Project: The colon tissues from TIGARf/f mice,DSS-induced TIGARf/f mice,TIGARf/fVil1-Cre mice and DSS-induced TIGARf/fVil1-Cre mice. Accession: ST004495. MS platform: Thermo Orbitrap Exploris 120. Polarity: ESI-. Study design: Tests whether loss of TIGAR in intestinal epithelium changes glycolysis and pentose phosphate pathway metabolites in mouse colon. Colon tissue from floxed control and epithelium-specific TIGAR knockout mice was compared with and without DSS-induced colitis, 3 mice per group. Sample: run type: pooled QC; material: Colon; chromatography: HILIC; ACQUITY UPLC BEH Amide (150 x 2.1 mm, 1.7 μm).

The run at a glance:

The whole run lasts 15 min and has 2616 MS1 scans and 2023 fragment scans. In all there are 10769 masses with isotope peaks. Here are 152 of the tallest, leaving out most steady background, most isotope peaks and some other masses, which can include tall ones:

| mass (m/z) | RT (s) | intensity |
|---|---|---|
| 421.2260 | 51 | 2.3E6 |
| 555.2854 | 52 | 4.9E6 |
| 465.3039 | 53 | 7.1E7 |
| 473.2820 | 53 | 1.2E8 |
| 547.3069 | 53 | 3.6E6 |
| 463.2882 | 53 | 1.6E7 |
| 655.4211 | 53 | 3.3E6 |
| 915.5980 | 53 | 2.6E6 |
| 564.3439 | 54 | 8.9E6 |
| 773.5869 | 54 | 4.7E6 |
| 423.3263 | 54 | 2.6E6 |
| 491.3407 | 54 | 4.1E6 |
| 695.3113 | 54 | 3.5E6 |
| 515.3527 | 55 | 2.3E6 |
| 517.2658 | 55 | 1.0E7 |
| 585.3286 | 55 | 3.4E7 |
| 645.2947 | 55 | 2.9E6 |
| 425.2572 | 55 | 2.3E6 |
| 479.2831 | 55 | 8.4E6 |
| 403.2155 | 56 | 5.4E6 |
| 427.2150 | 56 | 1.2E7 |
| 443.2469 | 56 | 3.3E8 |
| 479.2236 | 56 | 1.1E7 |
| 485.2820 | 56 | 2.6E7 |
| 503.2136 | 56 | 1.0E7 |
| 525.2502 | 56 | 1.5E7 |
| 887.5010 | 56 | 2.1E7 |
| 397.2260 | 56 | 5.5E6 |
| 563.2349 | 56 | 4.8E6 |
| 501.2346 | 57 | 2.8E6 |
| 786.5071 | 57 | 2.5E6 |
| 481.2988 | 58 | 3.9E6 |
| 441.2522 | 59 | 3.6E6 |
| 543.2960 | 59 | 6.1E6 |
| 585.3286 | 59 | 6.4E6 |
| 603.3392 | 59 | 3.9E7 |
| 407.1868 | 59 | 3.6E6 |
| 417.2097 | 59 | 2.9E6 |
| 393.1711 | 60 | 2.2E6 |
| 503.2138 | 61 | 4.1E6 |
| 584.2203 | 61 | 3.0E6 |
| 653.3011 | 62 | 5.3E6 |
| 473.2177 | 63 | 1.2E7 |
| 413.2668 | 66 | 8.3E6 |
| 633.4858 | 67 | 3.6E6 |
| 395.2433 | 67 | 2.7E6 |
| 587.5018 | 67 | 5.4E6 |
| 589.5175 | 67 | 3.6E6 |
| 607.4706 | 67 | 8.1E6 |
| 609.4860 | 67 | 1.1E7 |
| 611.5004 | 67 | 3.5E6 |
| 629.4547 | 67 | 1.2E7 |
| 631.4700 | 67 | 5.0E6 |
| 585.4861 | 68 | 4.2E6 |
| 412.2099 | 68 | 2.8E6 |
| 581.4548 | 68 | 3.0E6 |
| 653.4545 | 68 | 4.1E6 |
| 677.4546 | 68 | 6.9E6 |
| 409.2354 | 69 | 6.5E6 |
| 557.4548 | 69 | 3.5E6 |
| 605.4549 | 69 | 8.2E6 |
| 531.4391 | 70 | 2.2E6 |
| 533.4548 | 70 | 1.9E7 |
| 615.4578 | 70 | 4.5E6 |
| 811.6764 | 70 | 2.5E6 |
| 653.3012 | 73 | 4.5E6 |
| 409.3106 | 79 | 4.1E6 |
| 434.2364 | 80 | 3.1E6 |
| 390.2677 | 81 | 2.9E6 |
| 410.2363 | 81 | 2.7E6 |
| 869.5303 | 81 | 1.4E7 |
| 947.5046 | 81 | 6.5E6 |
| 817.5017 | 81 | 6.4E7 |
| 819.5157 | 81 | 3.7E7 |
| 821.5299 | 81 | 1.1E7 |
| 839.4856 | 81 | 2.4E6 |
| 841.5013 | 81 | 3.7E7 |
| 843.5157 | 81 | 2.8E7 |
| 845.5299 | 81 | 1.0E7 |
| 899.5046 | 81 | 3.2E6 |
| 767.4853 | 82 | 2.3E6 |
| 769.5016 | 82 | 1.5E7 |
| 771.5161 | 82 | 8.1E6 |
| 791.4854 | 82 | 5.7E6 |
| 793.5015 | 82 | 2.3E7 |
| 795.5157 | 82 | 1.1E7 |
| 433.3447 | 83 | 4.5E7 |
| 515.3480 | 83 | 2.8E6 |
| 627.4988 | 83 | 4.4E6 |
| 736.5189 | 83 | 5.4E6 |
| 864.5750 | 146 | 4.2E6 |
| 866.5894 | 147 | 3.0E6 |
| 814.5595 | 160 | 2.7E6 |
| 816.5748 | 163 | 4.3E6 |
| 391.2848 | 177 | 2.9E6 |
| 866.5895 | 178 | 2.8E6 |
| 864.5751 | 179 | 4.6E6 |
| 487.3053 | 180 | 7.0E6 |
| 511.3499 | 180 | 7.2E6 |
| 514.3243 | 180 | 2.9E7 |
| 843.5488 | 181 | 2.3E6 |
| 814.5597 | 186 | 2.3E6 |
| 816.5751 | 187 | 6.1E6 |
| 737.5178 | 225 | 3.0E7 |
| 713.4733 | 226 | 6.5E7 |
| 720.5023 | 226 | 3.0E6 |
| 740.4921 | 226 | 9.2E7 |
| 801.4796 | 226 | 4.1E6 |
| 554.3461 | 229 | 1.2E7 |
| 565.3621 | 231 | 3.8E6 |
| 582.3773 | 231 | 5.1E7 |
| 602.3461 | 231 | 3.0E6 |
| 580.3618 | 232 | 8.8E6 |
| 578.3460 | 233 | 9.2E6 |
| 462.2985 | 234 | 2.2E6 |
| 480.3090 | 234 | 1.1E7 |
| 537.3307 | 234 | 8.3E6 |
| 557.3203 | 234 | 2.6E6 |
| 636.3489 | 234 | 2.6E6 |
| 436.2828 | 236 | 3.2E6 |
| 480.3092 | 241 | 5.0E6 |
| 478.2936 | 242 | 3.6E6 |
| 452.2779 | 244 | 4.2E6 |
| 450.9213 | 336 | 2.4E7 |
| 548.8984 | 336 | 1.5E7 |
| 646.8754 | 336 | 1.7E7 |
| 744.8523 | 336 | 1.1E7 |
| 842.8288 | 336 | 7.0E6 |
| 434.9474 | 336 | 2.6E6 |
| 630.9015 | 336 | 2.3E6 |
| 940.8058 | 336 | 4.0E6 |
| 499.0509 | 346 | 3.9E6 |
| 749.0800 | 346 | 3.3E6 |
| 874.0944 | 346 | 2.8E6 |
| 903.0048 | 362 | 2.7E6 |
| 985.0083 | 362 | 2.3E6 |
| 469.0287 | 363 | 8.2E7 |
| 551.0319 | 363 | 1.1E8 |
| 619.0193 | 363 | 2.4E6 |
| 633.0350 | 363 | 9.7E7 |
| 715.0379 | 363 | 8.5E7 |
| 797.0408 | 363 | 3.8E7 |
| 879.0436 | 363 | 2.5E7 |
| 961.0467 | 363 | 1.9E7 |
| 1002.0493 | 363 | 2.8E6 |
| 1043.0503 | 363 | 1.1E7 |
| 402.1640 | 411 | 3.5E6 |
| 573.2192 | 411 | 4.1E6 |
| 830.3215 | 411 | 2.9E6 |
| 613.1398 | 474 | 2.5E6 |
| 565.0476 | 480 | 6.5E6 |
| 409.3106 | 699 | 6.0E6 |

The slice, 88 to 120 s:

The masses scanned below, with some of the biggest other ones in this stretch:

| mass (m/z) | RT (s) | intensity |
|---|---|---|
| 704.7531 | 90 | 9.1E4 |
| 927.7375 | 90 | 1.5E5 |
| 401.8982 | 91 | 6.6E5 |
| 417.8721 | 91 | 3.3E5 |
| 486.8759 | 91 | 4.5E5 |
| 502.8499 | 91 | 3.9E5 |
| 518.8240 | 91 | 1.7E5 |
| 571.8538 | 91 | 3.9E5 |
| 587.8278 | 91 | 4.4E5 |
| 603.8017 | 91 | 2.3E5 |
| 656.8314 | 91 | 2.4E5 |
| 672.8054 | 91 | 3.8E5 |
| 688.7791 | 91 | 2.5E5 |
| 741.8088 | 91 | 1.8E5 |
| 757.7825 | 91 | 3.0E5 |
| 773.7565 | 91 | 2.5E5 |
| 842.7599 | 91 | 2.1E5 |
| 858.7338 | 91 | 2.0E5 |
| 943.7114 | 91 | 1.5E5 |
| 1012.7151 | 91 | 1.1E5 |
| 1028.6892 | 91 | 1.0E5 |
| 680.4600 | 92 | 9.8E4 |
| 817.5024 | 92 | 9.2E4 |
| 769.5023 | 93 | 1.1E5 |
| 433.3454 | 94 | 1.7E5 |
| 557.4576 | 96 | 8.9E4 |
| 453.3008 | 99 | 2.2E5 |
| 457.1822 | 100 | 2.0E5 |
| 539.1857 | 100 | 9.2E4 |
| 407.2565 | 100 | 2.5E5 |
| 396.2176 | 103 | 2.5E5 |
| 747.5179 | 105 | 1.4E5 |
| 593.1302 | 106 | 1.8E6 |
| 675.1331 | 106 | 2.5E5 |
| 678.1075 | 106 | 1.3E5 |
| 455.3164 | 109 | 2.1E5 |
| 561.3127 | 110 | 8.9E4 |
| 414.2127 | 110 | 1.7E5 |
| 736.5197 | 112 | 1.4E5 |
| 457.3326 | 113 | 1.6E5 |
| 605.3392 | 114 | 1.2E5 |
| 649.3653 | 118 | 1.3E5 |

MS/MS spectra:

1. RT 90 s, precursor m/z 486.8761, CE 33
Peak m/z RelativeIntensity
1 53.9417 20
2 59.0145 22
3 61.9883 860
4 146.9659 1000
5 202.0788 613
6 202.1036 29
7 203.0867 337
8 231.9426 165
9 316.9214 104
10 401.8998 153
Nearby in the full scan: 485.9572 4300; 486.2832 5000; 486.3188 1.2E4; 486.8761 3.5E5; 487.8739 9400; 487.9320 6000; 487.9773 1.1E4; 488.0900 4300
Likely inorganic or metal-containing ion.

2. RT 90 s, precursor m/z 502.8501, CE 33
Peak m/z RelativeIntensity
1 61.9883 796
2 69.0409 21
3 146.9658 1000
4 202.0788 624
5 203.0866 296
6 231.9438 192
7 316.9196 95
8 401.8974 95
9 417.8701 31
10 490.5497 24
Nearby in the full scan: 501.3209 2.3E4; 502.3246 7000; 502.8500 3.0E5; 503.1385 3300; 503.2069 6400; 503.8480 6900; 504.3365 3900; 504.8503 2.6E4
Likely salt cluster ion: N6O18Na4K-.

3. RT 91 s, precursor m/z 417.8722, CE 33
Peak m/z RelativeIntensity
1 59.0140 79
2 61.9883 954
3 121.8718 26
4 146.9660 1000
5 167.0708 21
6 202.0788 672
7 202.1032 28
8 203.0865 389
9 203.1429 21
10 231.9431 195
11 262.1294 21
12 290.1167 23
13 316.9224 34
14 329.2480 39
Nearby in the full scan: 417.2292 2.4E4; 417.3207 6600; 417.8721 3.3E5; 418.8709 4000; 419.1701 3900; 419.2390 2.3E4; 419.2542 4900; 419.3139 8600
Likely salt cluster ion: N5O15Na3K-.

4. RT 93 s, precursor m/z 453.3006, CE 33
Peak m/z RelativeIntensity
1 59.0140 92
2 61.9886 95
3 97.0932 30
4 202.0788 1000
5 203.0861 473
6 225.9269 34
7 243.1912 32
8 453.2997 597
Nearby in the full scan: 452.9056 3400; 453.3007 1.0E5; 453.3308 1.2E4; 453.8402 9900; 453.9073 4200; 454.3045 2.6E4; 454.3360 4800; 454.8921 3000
Formula only (level 4): ion C29H41O4-; adduct uncertain.
Peak assignments:
- 59.0140: C2H3O2-
- 453.2997: precursor

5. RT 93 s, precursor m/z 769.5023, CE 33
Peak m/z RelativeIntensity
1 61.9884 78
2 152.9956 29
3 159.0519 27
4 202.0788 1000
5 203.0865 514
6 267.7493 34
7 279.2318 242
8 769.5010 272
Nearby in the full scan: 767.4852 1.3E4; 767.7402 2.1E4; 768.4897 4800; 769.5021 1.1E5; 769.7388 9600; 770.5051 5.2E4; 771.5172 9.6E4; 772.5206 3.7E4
Lipid: PG 18:2_18:2 (C42H75O10P, [M-H]-).

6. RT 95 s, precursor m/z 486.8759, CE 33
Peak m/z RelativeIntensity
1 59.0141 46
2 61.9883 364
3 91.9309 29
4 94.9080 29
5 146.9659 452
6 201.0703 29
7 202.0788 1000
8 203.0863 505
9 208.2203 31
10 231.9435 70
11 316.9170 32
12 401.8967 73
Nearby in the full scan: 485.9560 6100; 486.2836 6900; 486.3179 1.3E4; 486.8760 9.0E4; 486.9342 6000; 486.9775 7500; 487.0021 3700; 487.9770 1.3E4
Likely inorganic or metal-containing ion. A better scan would help confirm this.

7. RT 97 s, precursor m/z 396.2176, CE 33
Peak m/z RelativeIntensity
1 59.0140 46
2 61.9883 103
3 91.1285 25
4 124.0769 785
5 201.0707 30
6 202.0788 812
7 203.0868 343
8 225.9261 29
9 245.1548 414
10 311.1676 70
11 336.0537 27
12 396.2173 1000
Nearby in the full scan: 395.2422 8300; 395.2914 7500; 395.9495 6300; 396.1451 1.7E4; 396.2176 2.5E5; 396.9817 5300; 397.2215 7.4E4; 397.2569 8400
Precursor ion composition C24H30NO4-; no structure assigned.
Peak assignments:
- 59.0140: C2H3O2-
- 124.0769: C7H10NO-
- 245.1548: C16H21O2- loss of C8H9NO2
- 396.2173: precursor

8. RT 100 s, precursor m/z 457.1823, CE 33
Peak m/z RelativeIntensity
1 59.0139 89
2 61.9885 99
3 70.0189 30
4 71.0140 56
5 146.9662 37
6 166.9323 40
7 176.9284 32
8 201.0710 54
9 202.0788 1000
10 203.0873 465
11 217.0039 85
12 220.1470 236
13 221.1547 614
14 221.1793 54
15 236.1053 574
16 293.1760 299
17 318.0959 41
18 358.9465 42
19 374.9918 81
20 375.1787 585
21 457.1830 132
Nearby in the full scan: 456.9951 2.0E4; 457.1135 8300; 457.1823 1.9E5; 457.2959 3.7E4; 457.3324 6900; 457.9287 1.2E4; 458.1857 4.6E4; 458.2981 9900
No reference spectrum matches. No formula scored well. Small ions: 71.0140 C3H3O2-, 59.0139 C2H3O2-.

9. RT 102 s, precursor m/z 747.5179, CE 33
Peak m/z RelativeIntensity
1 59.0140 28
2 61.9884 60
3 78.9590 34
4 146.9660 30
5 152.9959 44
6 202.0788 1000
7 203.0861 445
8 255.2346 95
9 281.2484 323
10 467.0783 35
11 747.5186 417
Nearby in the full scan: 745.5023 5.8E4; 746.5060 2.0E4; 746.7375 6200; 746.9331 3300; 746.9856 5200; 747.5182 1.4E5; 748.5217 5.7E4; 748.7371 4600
Ion formula probably C40H76O10P-.
Peak assignments:
- 152.9959: C3H6O5P-
- 281.2484: C18H33O2-
- 747.5186: precursor

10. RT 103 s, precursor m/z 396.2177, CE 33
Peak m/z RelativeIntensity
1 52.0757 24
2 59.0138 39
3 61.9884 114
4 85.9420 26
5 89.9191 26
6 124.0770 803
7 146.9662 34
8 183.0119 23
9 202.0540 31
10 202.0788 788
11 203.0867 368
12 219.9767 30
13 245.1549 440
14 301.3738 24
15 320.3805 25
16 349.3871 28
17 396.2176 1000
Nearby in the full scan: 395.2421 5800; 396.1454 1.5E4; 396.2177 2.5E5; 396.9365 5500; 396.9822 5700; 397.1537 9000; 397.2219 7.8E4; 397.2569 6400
Formula only (level 4): ion C24H30NO4-; adduct uncertain.
Peak assignments:
- 59.0138: C2H3O2-
- 124.0770: C7H10NO-
- 245.1549: C16H21O2- loss of C8H9NO2
- 396.2176: precursor

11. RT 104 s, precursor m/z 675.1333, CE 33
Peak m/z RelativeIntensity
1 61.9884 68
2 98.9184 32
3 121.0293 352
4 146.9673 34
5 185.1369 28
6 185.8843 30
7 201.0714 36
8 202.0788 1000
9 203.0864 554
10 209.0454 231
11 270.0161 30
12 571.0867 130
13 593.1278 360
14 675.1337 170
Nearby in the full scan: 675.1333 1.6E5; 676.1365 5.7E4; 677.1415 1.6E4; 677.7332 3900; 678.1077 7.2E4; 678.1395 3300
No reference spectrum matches. Ranked ion formulas (unconfirmed): C37H22F3N4O4S- 0.09.

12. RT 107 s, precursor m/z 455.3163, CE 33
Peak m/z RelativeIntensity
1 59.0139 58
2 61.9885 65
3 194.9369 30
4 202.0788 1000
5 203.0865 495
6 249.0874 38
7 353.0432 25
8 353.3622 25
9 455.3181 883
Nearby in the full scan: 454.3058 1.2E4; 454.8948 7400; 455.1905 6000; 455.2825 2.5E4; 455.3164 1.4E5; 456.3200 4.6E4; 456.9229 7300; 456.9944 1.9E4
Ion formula probably C29H43O4-. Class: Benzene and substituted derivatives. This ion alone may not settle the call.
Peak assignments:
- 59.0139: C2H3O2-
- 455.3181: precursor

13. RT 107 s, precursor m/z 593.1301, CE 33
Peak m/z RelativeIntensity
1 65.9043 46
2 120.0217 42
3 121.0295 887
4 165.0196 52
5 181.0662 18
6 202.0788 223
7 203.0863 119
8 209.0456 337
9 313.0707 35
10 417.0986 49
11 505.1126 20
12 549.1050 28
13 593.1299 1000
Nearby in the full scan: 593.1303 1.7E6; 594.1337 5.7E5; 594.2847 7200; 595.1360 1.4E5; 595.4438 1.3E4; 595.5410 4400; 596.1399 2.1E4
Level 4: C30H25O13-.
Peak assignments:
- 121.0295: C7H5O2-
- 165.0196: C8H5O4-
- 209.0456: C10H9O5-
- 417.0986: C24H17O7- loss of C6H8O6
- 593.1299: precursor

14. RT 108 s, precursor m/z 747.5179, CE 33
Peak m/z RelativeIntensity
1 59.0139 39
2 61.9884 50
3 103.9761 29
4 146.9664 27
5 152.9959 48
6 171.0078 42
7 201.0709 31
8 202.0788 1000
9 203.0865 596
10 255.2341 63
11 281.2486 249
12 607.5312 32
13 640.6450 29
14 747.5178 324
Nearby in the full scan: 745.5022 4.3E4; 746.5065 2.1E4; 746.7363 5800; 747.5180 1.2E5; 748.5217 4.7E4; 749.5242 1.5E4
Lipid: PG 16:0_18:1 (C40H77O10P, [M-H]-). Chain lengths come from the fragments; sn-positions and double-bond positions are open.
Peak assignments:
- 152.9959: C3H6O5P-
- 281.2486: C18H33O2-
- 747.5178: precursor

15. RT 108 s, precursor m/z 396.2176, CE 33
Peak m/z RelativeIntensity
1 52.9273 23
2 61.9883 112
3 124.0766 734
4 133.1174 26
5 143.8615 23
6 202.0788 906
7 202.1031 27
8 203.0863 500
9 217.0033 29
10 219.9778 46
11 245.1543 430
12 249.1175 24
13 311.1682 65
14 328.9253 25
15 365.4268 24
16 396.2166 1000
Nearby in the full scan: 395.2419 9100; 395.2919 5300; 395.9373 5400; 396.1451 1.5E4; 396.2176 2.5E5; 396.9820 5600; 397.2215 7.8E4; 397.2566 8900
Level 4: C24H30NO4-.
Peak assignments:
- 124.0766: C7H10NO-
- 245.1543: C16H21O2- loss of C8H9NO2
- 396.2166: precursor

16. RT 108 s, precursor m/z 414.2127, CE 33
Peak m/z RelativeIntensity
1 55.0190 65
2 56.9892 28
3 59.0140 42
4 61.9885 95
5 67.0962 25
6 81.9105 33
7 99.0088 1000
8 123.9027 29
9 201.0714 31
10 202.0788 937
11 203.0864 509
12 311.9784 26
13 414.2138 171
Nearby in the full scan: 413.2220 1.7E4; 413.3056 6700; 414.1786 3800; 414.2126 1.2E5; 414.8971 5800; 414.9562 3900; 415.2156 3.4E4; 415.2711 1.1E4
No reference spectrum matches. Ranked ion formulas (unconfirmed): C20H32NO8- 0.86. If C20H32NO8-: fragment formulas: 99.0088 C4H3O3-, 59.0140 C2H3O2-, 55.0190 C3H3O-.

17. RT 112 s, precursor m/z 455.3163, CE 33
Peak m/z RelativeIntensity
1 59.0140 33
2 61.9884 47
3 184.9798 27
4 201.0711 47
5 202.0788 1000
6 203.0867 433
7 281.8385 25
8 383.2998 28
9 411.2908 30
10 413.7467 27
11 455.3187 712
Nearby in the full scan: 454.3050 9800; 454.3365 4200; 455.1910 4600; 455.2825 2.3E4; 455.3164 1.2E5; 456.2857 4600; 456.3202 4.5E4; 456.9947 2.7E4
Ion formula probably C29H43O4-. This ion alone may not settle the call.

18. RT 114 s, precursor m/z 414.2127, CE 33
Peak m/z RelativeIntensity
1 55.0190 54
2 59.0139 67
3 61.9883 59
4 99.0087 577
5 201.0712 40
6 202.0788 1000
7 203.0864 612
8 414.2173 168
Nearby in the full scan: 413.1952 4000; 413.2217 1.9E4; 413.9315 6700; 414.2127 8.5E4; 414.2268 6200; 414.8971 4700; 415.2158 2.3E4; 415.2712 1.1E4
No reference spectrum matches. Ranked ion formulas (unconfirmed): C20H32NO8- 0.80. If right, neutral C20H33NO8, [M-H]-. If C20H32NO8-: assigned ions: 99.0087 C4H3O3-, 59.0139 C2H3O2-, 55.0190 C3H3O-.

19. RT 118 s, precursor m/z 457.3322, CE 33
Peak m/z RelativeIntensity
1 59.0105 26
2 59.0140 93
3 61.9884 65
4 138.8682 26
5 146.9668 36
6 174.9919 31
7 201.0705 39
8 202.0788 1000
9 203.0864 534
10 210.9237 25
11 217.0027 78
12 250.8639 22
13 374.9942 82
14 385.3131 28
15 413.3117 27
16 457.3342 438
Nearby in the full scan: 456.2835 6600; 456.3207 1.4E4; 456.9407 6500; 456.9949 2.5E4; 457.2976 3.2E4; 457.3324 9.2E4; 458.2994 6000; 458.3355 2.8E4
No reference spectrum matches. Ranked ion formulas (unconfirmed): C29H45O4- 0.92. If right, neutral C29H46O4, [M-H]-. Small ions: 59.0140 C2H3O2-.

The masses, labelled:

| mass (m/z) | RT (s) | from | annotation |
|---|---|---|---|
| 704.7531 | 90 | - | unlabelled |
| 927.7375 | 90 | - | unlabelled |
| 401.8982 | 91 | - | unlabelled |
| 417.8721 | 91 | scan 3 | probably a salt cluster ion |
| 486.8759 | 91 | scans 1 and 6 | probably an inorganic or metal-containing ion |
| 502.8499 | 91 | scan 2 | probably a salt cluster ion |
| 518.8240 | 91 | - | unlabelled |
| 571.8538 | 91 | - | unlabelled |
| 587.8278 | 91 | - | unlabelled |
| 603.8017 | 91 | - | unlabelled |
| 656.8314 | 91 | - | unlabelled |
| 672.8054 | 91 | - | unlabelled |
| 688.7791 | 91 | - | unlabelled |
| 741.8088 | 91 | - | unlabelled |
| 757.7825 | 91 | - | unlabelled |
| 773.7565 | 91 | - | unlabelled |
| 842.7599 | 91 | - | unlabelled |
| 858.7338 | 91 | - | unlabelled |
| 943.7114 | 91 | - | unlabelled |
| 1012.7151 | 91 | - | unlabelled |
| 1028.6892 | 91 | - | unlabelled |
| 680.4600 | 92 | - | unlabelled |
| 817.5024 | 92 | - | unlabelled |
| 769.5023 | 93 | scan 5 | PG 18:2_18:2 or its isomer BMP, C42H75O10P [M-H]- |
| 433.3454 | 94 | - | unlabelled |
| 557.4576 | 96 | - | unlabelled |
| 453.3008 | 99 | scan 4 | C29H41O4- |
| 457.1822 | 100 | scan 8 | unlabelled |
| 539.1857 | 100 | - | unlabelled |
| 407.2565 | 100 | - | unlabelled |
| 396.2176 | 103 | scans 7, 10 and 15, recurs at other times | C24H30NO4- (perhaps background, or a peak's tail) |
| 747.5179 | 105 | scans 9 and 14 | PG 16:0_18:1 or its isomer BMP, C40H77O10P [M-H]- |
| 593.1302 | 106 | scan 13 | C30H25O13- |
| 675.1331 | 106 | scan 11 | unlabelled |
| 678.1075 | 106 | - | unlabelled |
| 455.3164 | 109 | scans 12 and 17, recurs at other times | tentatively C29H43O4- (perhaps background, or a peak's tail) |
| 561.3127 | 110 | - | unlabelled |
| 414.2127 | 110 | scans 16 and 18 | unlabelled |
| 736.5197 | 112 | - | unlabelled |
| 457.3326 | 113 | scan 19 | unlabelled |
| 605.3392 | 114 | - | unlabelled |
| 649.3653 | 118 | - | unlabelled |